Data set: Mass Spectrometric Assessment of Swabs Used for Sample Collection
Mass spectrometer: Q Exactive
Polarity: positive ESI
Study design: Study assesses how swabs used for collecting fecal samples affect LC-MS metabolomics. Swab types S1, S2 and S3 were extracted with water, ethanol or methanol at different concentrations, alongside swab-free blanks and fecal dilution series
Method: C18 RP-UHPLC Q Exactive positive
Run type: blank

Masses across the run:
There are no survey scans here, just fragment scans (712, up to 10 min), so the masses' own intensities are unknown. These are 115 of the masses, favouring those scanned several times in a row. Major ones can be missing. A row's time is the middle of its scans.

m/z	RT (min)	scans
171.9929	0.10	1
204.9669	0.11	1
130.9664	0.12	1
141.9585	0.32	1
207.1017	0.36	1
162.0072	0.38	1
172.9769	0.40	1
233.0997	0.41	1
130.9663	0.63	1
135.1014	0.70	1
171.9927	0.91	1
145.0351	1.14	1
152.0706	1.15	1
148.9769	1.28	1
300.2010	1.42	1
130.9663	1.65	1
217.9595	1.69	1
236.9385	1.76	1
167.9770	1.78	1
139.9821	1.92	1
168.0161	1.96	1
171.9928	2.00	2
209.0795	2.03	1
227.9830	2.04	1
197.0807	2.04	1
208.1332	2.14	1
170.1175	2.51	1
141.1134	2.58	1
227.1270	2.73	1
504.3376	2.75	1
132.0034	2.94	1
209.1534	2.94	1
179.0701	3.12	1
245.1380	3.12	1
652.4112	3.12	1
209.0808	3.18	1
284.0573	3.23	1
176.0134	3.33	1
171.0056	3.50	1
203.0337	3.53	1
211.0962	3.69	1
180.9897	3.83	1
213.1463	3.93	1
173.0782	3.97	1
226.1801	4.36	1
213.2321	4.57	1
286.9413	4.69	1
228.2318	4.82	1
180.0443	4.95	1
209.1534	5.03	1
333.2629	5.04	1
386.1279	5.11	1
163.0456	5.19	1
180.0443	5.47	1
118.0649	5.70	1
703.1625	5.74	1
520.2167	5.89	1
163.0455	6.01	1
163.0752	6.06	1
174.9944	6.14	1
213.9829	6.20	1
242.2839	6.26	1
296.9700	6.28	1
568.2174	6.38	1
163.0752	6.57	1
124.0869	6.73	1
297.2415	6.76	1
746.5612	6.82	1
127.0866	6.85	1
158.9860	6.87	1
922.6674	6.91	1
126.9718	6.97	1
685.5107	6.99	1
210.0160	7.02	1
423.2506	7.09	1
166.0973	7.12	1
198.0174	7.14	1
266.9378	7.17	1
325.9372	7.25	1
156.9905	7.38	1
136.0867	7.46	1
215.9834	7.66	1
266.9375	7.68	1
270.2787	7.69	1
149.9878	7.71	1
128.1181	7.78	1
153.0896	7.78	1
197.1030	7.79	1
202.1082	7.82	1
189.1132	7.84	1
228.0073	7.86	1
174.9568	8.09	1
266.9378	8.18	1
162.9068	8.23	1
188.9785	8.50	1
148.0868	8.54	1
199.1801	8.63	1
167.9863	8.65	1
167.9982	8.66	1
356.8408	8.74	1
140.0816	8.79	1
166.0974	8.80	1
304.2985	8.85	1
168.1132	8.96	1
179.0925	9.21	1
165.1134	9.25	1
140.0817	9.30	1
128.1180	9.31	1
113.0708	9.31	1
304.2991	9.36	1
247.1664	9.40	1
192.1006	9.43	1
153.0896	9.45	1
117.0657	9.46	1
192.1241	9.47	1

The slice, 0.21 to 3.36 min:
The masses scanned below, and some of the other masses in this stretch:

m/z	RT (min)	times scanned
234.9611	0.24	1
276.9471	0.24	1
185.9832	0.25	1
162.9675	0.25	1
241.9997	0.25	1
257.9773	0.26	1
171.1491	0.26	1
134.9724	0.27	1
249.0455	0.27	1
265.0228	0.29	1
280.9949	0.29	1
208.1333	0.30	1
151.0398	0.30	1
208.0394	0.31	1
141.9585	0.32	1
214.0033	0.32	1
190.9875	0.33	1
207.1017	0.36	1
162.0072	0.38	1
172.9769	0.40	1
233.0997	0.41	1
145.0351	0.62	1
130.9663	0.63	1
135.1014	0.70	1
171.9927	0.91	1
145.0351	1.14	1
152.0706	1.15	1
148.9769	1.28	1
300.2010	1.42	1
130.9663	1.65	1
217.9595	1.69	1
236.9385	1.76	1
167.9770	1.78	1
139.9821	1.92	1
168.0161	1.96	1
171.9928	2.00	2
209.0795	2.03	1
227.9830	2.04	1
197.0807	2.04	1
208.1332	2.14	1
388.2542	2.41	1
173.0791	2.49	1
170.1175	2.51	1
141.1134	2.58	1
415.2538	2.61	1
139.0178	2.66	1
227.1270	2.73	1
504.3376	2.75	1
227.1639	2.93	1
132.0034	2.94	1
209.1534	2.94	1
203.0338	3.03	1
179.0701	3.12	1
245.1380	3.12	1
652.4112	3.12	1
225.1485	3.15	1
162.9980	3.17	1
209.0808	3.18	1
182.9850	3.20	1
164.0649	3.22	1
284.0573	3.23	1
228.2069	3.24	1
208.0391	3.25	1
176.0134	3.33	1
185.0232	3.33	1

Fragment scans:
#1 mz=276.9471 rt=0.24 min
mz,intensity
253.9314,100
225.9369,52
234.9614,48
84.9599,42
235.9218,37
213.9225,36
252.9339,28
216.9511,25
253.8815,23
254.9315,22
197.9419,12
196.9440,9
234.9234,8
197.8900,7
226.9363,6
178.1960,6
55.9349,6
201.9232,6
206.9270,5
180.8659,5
Reads as inorganic or metal-containing ion.

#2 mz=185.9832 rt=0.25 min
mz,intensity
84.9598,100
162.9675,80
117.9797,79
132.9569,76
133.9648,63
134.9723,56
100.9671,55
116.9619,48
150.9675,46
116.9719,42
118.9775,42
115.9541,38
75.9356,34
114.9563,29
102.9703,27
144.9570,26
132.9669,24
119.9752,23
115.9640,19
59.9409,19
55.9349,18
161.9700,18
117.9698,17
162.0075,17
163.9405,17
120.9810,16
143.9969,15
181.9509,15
Reads as inorganic or metal-containing ion.

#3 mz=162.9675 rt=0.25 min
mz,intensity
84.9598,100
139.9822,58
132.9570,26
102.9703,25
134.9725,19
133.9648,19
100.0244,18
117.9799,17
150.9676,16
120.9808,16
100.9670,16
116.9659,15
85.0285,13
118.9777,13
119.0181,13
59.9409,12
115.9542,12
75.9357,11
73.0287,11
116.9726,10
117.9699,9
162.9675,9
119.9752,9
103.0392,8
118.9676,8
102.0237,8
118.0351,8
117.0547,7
Reads as inorganic or metal-containing ion.

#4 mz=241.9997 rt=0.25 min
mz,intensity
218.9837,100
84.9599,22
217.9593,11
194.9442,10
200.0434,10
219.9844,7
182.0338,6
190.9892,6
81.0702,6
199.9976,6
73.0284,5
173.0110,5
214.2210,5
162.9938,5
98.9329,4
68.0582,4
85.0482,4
Reads as inorganic or metal-containing ion.

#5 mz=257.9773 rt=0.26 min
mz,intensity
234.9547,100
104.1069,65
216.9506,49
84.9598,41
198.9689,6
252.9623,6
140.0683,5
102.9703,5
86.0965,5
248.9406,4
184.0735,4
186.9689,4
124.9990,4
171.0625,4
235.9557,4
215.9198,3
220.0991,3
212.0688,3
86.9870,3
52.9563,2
Reads as inorganic or metal-containing ion. This scan alone may not settle the call.

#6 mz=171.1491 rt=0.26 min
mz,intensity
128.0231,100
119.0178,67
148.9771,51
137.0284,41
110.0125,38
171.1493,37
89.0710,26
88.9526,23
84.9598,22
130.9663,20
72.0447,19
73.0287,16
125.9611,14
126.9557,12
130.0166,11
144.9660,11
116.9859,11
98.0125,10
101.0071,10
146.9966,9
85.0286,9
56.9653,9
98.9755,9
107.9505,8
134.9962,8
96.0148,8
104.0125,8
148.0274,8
Ion formula probably C9H19N2O+. This scan alone may not settle the call. Some main peaks are unassigned, so the spectrum may be mixed.

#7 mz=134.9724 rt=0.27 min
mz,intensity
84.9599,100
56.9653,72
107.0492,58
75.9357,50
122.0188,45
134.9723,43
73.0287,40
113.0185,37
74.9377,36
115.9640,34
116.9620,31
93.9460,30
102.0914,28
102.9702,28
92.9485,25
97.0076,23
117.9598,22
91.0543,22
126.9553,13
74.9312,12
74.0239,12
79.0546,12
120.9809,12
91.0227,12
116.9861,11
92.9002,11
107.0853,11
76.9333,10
Reads as inorganic or metal-containing ion.

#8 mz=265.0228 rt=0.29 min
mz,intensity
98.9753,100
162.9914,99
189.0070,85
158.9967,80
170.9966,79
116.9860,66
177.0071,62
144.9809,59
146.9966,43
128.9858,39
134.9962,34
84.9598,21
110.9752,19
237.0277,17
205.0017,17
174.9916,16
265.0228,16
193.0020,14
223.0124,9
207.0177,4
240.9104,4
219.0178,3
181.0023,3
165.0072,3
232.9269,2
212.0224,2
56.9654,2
Likely calcium adduct ion: CaC7H13O8+.

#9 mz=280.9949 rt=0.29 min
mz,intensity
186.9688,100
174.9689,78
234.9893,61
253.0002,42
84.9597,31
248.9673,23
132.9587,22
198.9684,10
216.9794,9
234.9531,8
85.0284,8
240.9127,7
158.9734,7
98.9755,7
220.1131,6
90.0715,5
Reads as inorganic or metal-containing ion.

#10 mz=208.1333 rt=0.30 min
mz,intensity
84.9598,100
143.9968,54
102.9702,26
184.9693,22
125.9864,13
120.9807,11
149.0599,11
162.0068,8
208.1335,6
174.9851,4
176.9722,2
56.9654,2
Ion formula probably C12H18NO2+. Some main peaks are unassigned, so the spectrum may be mixed.

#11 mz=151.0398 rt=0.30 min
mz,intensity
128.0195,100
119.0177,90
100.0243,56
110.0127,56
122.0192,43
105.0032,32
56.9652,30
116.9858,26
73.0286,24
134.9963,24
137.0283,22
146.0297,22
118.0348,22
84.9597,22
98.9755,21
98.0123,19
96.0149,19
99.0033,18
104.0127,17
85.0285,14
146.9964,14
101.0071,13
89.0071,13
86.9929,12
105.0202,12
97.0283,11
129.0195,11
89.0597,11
Ion formula probably C8H7O3+. Possibly formed in the source. Some main peaks are unassigned, so the spectrum may be mixed.

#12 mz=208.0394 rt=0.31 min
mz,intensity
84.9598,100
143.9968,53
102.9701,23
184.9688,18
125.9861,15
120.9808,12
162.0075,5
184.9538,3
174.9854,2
Reads as inorganic or metal-containing ion.

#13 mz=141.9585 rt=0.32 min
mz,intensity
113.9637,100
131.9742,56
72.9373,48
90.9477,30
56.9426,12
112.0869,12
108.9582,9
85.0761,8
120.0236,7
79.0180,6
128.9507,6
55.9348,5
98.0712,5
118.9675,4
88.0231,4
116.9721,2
Reads as inorganic or metal-containing ion.

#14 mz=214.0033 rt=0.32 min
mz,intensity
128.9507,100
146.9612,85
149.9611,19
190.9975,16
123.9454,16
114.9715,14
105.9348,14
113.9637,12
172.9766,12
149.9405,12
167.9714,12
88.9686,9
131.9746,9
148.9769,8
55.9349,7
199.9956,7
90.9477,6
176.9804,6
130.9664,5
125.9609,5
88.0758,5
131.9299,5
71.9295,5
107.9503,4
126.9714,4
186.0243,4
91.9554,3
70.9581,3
Reads as inorganic or metal-containing ion.

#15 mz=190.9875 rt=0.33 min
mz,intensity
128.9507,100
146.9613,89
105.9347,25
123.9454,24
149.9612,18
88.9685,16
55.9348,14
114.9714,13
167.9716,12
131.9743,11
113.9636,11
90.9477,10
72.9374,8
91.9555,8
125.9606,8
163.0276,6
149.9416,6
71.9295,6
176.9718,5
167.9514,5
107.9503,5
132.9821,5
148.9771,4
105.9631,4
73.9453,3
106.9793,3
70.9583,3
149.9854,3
Reads as inorganic or metal-containing ion.

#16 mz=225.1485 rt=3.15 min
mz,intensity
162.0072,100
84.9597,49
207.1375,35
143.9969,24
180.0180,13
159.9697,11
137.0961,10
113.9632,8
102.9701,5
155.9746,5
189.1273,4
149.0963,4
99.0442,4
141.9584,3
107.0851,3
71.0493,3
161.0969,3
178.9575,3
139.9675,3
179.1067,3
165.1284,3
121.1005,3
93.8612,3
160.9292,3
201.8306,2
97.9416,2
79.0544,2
Ion formula probably C13H21O3+. This scan alone may not settle the call. Some main peaks are unassigned, so the spectrum may be mixed.

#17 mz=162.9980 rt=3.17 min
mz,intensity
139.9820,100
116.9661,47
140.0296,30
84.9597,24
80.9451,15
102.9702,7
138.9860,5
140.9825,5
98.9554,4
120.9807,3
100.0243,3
Reads as inorganic or metal-containing ion. This scan alone may not settle the call.

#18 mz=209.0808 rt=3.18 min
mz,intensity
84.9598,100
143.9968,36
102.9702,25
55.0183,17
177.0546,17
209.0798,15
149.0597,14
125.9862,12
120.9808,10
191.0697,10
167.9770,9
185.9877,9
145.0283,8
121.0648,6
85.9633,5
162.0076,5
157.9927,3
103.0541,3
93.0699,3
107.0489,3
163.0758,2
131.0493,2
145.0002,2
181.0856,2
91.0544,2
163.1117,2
The ion is C11H13O4+. This scan alone may not settle the call. Some main peaks are unassigned, so the spectrum may be mixed.

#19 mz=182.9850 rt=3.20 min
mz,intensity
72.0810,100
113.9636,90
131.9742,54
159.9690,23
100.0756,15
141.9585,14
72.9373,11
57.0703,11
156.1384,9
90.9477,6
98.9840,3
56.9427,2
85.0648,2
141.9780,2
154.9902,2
Likely iron adduct ion: FeC5H7N2O2+.

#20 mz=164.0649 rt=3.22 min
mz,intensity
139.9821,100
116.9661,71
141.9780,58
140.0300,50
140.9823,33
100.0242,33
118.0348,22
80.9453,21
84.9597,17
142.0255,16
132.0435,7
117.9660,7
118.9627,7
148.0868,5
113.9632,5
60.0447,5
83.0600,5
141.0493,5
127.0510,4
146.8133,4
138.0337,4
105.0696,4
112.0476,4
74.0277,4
No formula scored well. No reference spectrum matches.

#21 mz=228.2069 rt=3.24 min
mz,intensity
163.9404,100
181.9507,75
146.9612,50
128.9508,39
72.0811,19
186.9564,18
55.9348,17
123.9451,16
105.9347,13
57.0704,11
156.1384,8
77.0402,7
No formula scored well. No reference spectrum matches.

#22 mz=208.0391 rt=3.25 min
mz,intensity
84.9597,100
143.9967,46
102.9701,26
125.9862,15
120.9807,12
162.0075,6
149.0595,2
Likely calcium adduct ion: CaC7H10N3O2+.

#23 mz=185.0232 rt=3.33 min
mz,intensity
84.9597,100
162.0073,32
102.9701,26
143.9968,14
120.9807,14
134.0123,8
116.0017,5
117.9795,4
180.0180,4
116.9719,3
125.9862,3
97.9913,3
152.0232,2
Likely calcium adduct ion: CaC5H9N2O3+.

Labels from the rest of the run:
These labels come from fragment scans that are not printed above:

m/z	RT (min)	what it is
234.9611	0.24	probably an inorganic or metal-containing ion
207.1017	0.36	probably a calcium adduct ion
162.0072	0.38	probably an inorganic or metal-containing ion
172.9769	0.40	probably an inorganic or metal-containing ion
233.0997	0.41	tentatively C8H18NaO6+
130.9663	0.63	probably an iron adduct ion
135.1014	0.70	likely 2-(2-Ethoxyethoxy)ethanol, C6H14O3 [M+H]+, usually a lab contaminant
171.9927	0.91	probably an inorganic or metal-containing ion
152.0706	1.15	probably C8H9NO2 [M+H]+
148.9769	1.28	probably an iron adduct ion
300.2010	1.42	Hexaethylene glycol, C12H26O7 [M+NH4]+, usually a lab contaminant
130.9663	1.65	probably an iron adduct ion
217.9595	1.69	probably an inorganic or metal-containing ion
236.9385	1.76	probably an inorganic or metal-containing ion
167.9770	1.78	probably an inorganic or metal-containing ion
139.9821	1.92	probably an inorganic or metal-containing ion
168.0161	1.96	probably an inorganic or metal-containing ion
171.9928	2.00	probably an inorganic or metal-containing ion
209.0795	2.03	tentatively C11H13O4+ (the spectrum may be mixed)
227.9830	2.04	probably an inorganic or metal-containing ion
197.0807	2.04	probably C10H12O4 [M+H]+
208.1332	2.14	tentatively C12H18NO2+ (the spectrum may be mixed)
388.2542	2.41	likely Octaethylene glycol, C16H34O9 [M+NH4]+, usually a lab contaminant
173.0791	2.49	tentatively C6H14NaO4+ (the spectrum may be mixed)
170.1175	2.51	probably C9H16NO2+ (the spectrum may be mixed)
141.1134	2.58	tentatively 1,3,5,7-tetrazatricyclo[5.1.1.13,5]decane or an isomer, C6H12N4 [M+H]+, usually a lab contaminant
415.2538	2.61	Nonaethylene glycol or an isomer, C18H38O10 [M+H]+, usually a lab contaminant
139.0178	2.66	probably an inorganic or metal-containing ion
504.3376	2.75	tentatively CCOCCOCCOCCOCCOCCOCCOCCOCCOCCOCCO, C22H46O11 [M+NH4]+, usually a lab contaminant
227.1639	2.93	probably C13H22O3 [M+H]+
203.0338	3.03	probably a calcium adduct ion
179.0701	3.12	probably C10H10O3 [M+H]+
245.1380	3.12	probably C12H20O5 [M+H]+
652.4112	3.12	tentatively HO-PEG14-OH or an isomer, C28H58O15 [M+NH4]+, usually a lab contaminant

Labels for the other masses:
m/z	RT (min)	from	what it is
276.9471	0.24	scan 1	probably an inorganic or metal-containing ion
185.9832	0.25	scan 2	probably an inorganic or metal-containing ion
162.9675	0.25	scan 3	probably an inorganic or metal-containing ion
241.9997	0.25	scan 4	probably an inorganic or metal-containing ion
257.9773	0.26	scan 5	probably an inorganic or metal-containing ion
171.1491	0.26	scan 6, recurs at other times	tentatively C9H19N2O+ (the spectrum may be mixed) (perhaps background, or a peak's tail)
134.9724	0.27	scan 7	probably an inorganic or metal-containing ion
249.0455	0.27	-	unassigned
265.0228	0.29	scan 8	probably a calcium adduct ion
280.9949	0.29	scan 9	probably an inorganic or metal-containing ion
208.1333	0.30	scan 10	tentatively C12H18NO2+ (the spectrum may be mixed)
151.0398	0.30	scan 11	tentatively C8H7O3+ (the spectrum may be mixed)
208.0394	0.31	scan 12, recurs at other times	probably an inorganic or metal-containing ion (perhaps background, or a peak's tail)
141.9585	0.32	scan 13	probably an inorganic or metal-containing ion
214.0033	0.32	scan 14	probably an inorganic or metal-containing ion
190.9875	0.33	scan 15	probably an inorganic or metal-containing ion
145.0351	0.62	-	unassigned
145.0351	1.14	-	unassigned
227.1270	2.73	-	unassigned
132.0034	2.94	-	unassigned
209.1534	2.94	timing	probably [M+H-H2O]+ of the molecule that gives 227.1639 (C13H22O3)
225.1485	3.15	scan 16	tentatively C13H21O3+ (the spectrum may be mixed)
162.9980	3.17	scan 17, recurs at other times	probably an inorganic or metal-containing ion (perhaps background, or a peak's tail)
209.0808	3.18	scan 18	probably C11H13O4+ (the spectrum may be mixed)
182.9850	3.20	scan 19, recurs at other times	probably an iron adduct ion (perhaps background, or a peak's tail)
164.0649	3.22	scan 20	unassigned
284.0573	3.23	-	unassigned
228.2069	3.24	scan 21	unassigned
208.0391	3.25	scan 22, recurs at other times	probably a calcium adduct ion (perhaps background, or a peak's tail)
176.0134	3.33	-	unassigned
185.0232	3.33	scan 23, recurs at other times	probably a calcium adduct ion (perhaps background, or a peak's tail)

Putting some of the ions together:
- At 2.93 min, 2 masses probably come from one molecule, C13H22O3: 227.1639 [M+H]+ and 209.1534 [M+H-H2O]+.